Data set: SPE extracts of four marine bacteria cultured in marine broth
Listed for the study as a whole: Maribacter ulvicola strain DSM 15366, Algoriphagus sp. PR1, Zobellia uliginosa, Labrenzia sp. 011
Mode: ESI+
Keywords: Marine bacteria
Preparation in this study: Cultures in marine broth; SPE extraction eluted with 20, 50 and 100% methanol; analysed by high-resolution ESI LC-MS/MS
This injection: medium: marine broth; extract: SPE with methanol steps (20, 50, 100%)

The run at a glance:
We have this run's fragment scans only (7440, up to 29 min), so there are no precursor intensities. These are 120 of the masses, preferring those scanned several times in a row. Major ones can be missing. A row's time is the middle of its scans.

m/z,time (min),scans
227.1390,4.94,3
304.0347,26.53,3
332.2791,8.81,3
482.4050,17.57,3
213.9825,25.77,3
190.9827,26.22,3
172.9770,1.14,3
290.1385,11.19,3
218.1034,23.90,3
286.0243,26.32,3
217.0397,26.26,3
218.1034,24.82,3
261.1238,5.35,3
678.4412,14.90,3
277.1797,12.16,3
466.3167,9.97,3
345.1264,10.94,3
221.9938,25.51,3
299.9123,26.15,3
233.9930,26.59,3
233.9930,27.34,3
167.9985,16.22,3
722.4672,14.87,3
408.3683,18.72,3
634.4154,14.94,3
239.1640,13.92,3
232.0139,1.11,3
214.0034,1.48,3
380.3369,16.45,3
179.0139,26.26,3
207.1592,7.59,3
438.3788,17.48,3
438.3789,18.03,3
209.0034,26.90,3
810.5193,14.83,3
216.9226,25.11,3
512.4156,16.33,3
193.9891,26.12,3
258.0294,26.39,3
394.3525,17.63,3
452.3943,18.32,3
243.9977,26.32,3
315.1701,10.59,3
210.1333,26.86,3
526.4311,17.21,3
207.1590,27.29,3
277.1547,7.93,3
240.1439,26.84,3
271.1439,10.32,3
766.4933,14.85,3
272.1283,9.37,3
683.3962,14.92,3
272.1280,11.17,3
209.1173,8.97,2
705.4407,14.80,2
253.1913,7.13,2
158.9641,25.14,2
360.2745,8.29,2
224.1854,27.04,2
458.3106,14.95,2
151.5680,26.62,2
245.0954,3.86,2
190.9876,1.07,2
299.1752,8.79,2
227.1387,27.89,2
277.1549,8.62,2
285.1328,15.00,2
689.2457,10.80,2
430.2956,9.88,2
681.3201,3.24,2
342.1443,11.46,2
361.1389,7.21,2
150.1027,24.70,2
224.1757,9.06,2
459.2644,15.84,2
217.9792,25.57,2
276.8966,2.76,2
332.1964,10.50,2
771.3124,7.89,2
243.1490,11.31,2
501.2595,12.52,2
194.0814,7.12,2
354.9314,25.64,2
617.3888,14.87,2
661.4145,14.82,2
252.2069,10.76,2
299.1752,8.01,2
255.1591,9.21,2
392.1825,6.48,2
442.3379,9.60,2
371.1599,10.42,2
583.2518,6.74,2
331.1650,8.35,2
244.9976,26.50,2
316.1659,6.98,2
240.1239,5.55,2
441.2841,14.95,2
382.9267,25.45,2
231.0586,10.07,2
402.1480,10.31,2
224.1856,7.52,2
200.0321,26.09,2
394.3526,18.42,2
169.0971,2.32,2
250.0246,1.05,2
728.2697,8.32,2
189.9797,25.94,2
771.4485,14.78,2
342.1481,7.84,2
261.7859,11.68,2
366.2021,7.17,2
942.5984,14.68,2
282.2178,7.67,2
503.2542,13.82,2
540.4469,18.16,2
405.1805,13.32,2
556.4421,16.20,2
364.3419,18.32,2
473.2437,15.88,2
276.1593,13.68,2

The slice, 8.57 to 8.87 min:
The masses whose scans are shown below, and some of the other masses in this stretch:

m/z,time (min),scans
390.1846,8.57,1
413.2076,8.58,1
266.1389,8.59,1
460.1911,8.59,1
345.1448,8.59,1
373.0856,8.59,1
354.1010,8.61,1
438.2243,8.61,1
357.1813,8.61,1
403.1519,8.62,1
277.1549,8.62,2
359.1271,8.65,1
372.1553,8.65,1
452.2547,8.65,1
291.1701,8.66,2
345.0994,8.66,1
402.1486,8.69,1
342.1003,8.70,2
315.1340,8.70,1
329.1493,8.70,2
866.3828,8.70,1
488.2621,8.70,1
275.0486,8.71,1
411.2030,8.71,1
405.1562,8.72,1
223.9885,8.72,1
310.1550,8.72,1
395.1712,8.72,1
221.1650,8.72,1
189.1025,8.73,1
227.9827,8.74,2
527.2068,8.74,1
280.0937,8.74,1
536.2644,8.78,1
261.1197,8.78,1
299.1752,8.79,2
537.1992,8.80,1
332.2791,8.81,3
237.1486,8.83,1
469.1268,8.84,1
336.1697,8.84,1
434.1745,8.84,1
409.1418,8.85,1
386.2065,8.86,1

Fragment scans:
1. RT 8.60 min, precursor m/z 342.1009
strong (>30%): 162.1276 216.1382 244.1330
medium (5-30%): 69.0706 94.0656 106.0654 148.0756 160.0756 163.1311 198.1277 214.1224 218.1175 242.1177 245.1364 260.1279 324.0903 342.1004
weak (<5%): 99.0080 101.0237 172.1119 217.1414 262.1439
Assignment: Tentative composition C15H20NO6S+.
Peak assignments:
  342.1004 C15H20NO6S+ precursor
  324.0903 C15H18NO5S+
  260.1279 C15H18NO3+
  244.1330 C15H18NO2+
  242.1177 C15H16NO2+
  218.1175 C13H16NO2+
  216.1382 C14H18NO+
  214.1224 C14H16NO+
  198.1277 C14H16N+
  162.1276 C11H16N+
  160.0756 C10H10NO+
  148.0756 C9H10NO+
  106.0654 C7H8N+
  101.0237 C4H5O3+
  99.0080 C4H3O3+
  94.0656 C6H8N+
  69.0706 C5H9+

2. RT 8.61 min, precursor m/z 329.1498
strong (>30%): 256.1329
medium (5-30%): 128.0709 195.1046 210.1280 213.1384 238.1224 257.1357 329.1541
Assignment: C18H21N2O4+; most likely C18H20N2O4 as [M+H]+. No structure assigned.
Peak assignments:
  256.1329 C16H18NO2+
  238.1224 C16H16NO+
  213.1384 C14H17N2+
  210.1280 C15H16N+
  128.0709 C6H10NO2+

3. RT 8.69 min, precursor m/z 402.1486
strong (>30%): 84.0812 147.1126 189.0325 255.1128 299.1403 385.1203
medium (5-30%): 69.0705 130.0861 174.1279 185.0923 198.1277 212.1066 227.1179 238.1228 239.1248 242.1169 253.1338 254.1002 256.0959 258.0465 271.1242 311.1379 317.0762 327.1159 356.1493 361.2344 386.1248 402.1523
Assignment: Formula only (level 4): C20H23N3O4S, [M+H]+.
Peak assignments:
  402.1523 C20H24N3O4S+ precursor
  385.1203 C20H21N2O4S+
  327.1159 C18H19N2O2S+
  311.1379 C18H19N2O3+
  299.1403 C17H19N2O3+
  271.1242 C19H15N2+
  256.0959 C15H14NO3+
  255.1128 C15H15N2O2+
  254.1002 C16H16NS+
  253.1338 C16H17N2O+
  227.1179 C14H15N2O+
  198.1277 C14H16N+
  185.0923 C8H13N2O3+
  174.1279 C12H16N+
  147.1126 C6H15N2O2+
  130.0861 C6H12NO2+
  84.0812 C5H10N+
  69.0705 C5H9+

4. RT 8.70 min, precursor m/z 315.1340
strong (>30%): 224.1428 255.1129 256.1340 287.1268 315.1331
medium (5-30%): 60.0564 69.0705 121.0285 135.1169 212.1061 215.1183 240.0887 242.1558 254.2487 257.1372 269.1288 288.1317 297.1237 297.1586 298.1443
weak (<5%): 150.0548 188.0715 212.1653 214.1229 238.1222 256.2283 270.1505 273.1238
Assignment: C17H19N2O4+; most likely C17H18N2O4 as [M+H]+. No structure assigned.
Chance of each structure for C17H18N2O4 [M+H]+:
  DMCM, CCc1c(C(=O)OC)ncc2[nH]c3cc(OC)c(OC)cc3c12: 16%
  other: 84%
Peak assignments:
  315.1331 C17H19N2O4+ precursor
  297.1237 C17H17N2O3+
  273.1238 C15H17N2O3+
  269.1288 C16H17N2O2+
  256.1340 C16H18NO2+
  255.1129 C15H15N2O2+
  240.0887 C14H12N2O2+•
  238.1222 C16H16NO+
  224.1428 C16H18N+
  215.1183 C13H15N2O+
  214.1229 C14H16NO+
  212.1061 C14H14NO+
  188.0715 C11H10NO2+
  150.0548 C8H8NO2+
  135.1169 C10H15+
  121.0285 C7H5O2+
  69.0705 C5H9+

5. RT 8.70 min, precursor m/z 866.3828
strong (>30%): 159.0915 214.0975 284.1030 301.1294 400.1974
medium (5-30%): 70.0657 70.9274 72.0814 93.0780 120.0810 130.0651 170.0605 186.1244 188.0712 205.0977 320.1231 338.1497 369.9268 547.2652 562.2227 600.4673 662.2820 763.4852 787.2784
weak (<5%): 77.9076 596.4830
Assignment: Tentative composition C44H52N9O10+.
Peak assignments:
  338.1497 C19H20N3O3+
  284.1030 C15H14N3O3+
  214.0975 C12H12N3O+
  205.0977 C11H13N2O2+
  188.0712 C11H10NO2+
  186.1244 C8H16N3O2+
  170.0605 C11H8NO+
  159.0915 C10H11N2+
  130.0651 C9H8N+
  120.0810 C8H10N+
  72.0814 C4H10N+
  70.0657 C4H8N+

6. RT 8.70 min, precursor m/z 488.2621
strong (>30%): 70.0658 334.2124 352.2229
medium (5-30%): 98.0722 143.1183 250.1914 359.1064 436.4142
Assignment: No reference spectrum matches. Formula: undetermined. Low-mass fragments fit 143.1183 C7H15N2O+, 70.0658 C4H8N+. Possible markers: 70.0658 (proline immonium).

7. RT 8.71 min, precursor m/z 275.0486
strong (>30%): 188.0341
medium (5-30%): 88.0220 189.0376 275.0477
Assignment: Tentative composition C13H11N2O3S+.
Chance of each structure for C13H10N2O3S [M+H]+:
  7-[(3-ethyl-1,2,4-thiadiazol-5-yl)oxy]chromen-2-one, CCc1nsc(Oc2ccc3ccc(=O)oc3c2)n1: 14%
  Ensulizole, O=S(=O)(O)c1ccc2nc(-c3ccccc3)[nH]c2c1: 5%
  other: 81%
Peak assignments:
  275.0477 C13H11N2O3S+ precursor
  188.0341 C10H6NO3+
  88.0220 C3H6NS+

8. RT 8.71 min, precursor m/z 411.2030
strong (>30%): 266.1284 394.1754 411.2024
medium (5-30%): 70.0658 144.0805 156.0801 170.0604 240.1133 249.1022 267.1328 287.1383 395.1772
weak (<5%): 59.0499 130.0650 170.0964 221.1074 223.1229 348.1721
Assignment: C22H27N4O4+; most likely C22H26N4O4 as [M+H]+. No structure assigned.
Peak assignments:
  411.2024 C22H27N4O4+ precursor
  394.1754 C22H24N3O4+
  348.1721 C21H22N3O2+
  287.1383 C16H19N2O3+
  266.1284 C16H16N3O+
  249.1022 C16H13N2O+
  240.1133 C14H14N3O+
  223.1229 C15H15N2+
  170.0964 C12H12N+
  170.0604 C11H8NO+
  156.0801 C11H10N+
  144.0805 C10H10N+
  130.0650 C9H8N+
  70.0658 C4H8N+
  59.0499 C3H7O+

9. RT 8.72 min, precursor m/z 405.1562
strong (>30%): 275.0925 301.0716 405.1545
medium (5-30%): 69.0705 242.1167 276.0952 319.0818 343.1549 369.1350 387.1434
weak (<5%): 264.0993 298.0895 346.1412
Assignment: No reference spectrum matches. Candidate ion formulas, none certain: C22H21N4O4+ 0.71. The first would be C22H20N4O4 as [M+H]+. If C22H21N4O4+: peaks explained: 387.1434 C22H19N4O3+, 369.1350 C22H17N4O2+, 343.1549 C21H19N4O+, 319.0818 C17H11N4O3+, 301.0716 C17H9N4O2+, 275.0925 C16H11N4O+, 242.1167 C15H16NO2+, 69.0705 C5H9+.

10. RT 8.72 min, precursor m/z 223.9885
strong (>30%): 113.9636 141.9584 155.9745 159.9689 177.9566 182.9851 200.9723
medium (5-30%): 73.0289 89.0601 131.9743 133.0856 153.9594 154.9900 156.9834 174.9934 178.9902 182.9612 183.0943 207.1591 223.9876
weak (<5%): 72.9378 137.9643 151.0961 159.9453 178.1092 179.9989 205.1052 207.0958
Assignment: Reads as inorganic or metal-containing ion.

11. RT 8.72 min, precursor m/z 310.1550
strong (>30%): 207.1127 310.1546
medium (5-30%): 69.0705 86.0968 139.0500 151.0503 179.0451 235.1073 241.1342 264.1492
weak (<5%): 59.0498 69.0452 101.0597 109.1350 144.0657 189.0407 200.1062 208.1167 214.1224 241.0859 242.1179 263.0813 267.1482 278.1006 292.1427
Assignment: C18H20N3O2+; most likely C18H19N3O2 as [M+H]+. No structure assigned.
Peak assignments:
  310.1546 C18H20N3O2+ precursor
  267.1482 C17H19N2O+
  264.1492 C17H18N3+
  242.1179 C15H16NO2+
  241.1342 C15H17N2O+
  207.1127 C11H15N2O2+
  200.1062 C13H14NO+
  151.0503 C7H7N2O2+
  139.0500 C6H7N2O2+
  101.0597 C5H9O2+
  86.0968 C5H12N+
  69.0705 C5H9+
  59.0498 C3H7O+

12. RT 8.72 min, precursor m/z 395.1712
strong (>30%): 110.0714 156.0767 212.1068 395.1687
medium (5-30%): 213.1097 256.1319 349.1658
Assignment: C21H23N4O4+; most likely C21H22N4O4 as [M+H]+. No structure assigned.
Peak assignments:
  395.1687 C21H23N4O4+ precursor
  349.1658 C20H21N4O2+
  212.1068 C14H14NO+
  156.0767 C6H10N3O2+
  110.0714 C5H8N3+

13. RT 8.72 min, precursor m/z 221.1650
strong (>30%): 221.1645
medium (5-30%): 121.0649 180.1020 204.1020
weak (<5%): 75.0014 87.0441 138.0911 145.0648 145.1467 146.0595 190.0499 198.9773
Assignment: Tentative composition C13H21N2O+.
Chance of each structure for C13H20N2O [M+H]+:
  1-[(4-methoxyphenyl)methyl]-1,4-diazepane, COc1ccc(CN2CCCNCC2)cc1: 34%
  1-[(4-methoxyphenyl)methyl]-4-methylpiperazine, COc1ccc(CN2CCN(C)CC2)cc1: 8%
  other: 58%
Peak assignments:
  221.1645 C13H21N2O+ precursor
  138.0911 C8H12NO+
  121.0649 C8H9O+

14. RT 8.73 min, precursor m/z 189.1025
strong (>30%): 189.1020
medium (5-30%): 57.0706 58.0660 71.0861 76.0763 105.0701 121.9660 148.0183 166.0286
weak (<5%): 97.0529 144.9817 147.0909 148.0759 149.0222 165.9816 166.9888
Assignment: C11H13N2O+; most likely C11H12N2O as [M+H]+. No structure assigned.

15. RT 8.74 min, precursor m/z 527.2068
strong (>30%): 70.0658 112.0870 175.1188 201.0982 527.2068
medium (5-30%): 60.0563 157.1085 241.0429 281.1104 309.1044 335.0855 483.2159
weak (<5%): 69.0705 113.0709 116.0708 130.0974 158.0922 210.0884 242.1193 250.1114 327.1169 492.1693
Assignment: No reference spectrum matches. Formula: undetermined. Neutral losses: CO2 to 483.2159. Low-mass fragments fit 116.0708 C5H10NO2+, 70.0658 C4H8N+. Possible markers: 70.0658 (proline immonium).

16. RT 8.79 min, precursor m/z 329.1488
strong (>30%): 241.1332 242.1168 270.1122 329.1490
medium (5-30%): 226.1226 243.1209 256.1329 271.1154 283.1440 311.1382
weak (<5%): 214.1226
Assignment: C18H21N2O4+; most likely C18H20N2O4 as [M+H]+. No structure assigned. Likely class: Carboxylic acids and derivatives.
Peak assignments:
  329.1490 C18H21N2O4+ precursor
  311.1382 C18H19N2O3+
  283.1440 C17H19N2O2+
  270.1122 C16H16NO3+
  256.1329 C16H18NO2+
  242.1168 C15H16NO2+
  241.1332 C15H17N2O+
  226.1226 C15H16NO+

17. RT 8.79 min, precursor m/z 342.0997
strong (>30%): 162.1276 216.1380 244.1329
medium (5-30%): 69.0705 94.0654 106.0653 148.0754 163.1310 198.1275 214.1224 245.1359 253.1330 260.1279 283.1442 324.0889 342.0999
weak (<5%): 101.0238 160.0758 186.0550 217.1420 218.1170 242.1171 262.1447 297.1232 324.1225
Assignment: Tentative composition C15H20NO6S+.
Peak assignments:
  342.0999 C15H20NO6S+ precursor
  324.0889 C15H18NO5S+
  260.1279 C15H18NO3+
  244.1329 C15H18NO2+
  218.1170 C13H16NO2+
  216.1380 C14H18NO+
  214.1224 C14H16NO+
  198.1275 C14H16N+
  162.1276 C11H16N+
  148.0754 C9H10NO+
  106.0653 C7H8N+
  94.0654 C6H8N+
  69.0705 C5H9+

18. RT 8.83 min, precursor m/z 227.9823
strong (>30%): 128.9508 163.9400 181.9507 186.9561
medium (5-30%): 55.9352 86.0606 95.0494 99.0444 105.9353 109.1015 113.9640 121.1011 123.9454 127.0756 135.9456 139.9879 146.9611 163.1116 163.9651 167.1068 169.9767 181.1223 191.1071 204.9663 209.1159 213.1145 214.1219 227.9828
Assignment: Reads as inorganic or metal-containing ion.

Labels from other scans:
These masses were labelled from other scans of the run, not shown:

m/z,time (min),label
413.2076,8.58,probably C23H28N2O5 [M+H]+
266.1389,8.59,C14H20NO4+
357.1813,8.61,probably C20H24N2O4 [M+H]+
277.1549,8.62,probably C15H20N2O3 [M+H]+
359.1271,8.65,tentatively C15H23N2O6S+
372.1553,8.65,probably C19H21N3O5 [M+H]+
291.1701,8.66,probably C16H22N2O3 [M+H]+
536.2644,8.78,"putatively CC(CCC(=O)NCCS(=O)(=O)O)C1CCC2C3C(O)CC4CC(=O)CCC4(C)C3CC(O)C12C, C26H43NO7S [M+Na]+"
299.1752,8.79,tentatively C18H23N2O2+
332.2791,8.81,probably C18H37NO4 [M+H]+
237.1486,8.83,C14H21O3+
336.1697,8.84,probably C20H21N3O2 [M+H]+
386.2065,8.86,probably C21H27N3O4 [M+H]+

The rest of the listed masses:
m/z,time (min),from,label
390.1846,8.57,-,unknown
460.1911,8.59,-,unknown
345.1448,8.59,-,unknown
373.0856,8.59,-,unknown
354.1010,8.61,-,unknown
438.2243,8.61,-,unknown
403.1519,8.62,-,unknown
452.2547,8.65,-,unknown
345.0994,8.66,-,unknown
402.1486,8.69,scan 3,probably C20H23N3O4S [M+H]+
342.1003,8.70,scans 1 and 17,tentatively C15H20NO6S+
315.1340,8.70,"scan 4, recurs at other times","probably C17H18N2O4 [M+H]+ (perhaps background, or a peak's tail)"
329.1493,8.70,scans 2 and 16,probably C18H20N2O4 [M+H]+
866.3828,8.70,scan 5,tentatively C44H52N9O10+
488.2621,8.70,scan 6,unknown
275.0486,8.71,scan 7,tentatively C13H11N2O3S+
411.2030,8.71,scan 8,probably C22H26N4O4 [M+H]+
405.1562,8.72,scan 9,unknown
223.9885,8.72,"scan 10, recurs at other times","probably an inorganic or metal-containing ion (perhaps background, or a peak's tail)"
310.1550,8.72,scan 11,probably C18H19N3O2 [M+H]+
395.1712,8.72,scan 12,probably C21H22N4O4 [M+H]+
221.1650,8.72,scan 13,tentatively C13H21N2O+
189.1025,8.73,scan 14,probably C11H12N2O [M+H]+
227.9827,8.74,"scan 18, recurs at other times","probably an inorganic or metal-containing ion (perhaps background, or a peak's tail)"
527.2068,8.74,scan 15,unknown
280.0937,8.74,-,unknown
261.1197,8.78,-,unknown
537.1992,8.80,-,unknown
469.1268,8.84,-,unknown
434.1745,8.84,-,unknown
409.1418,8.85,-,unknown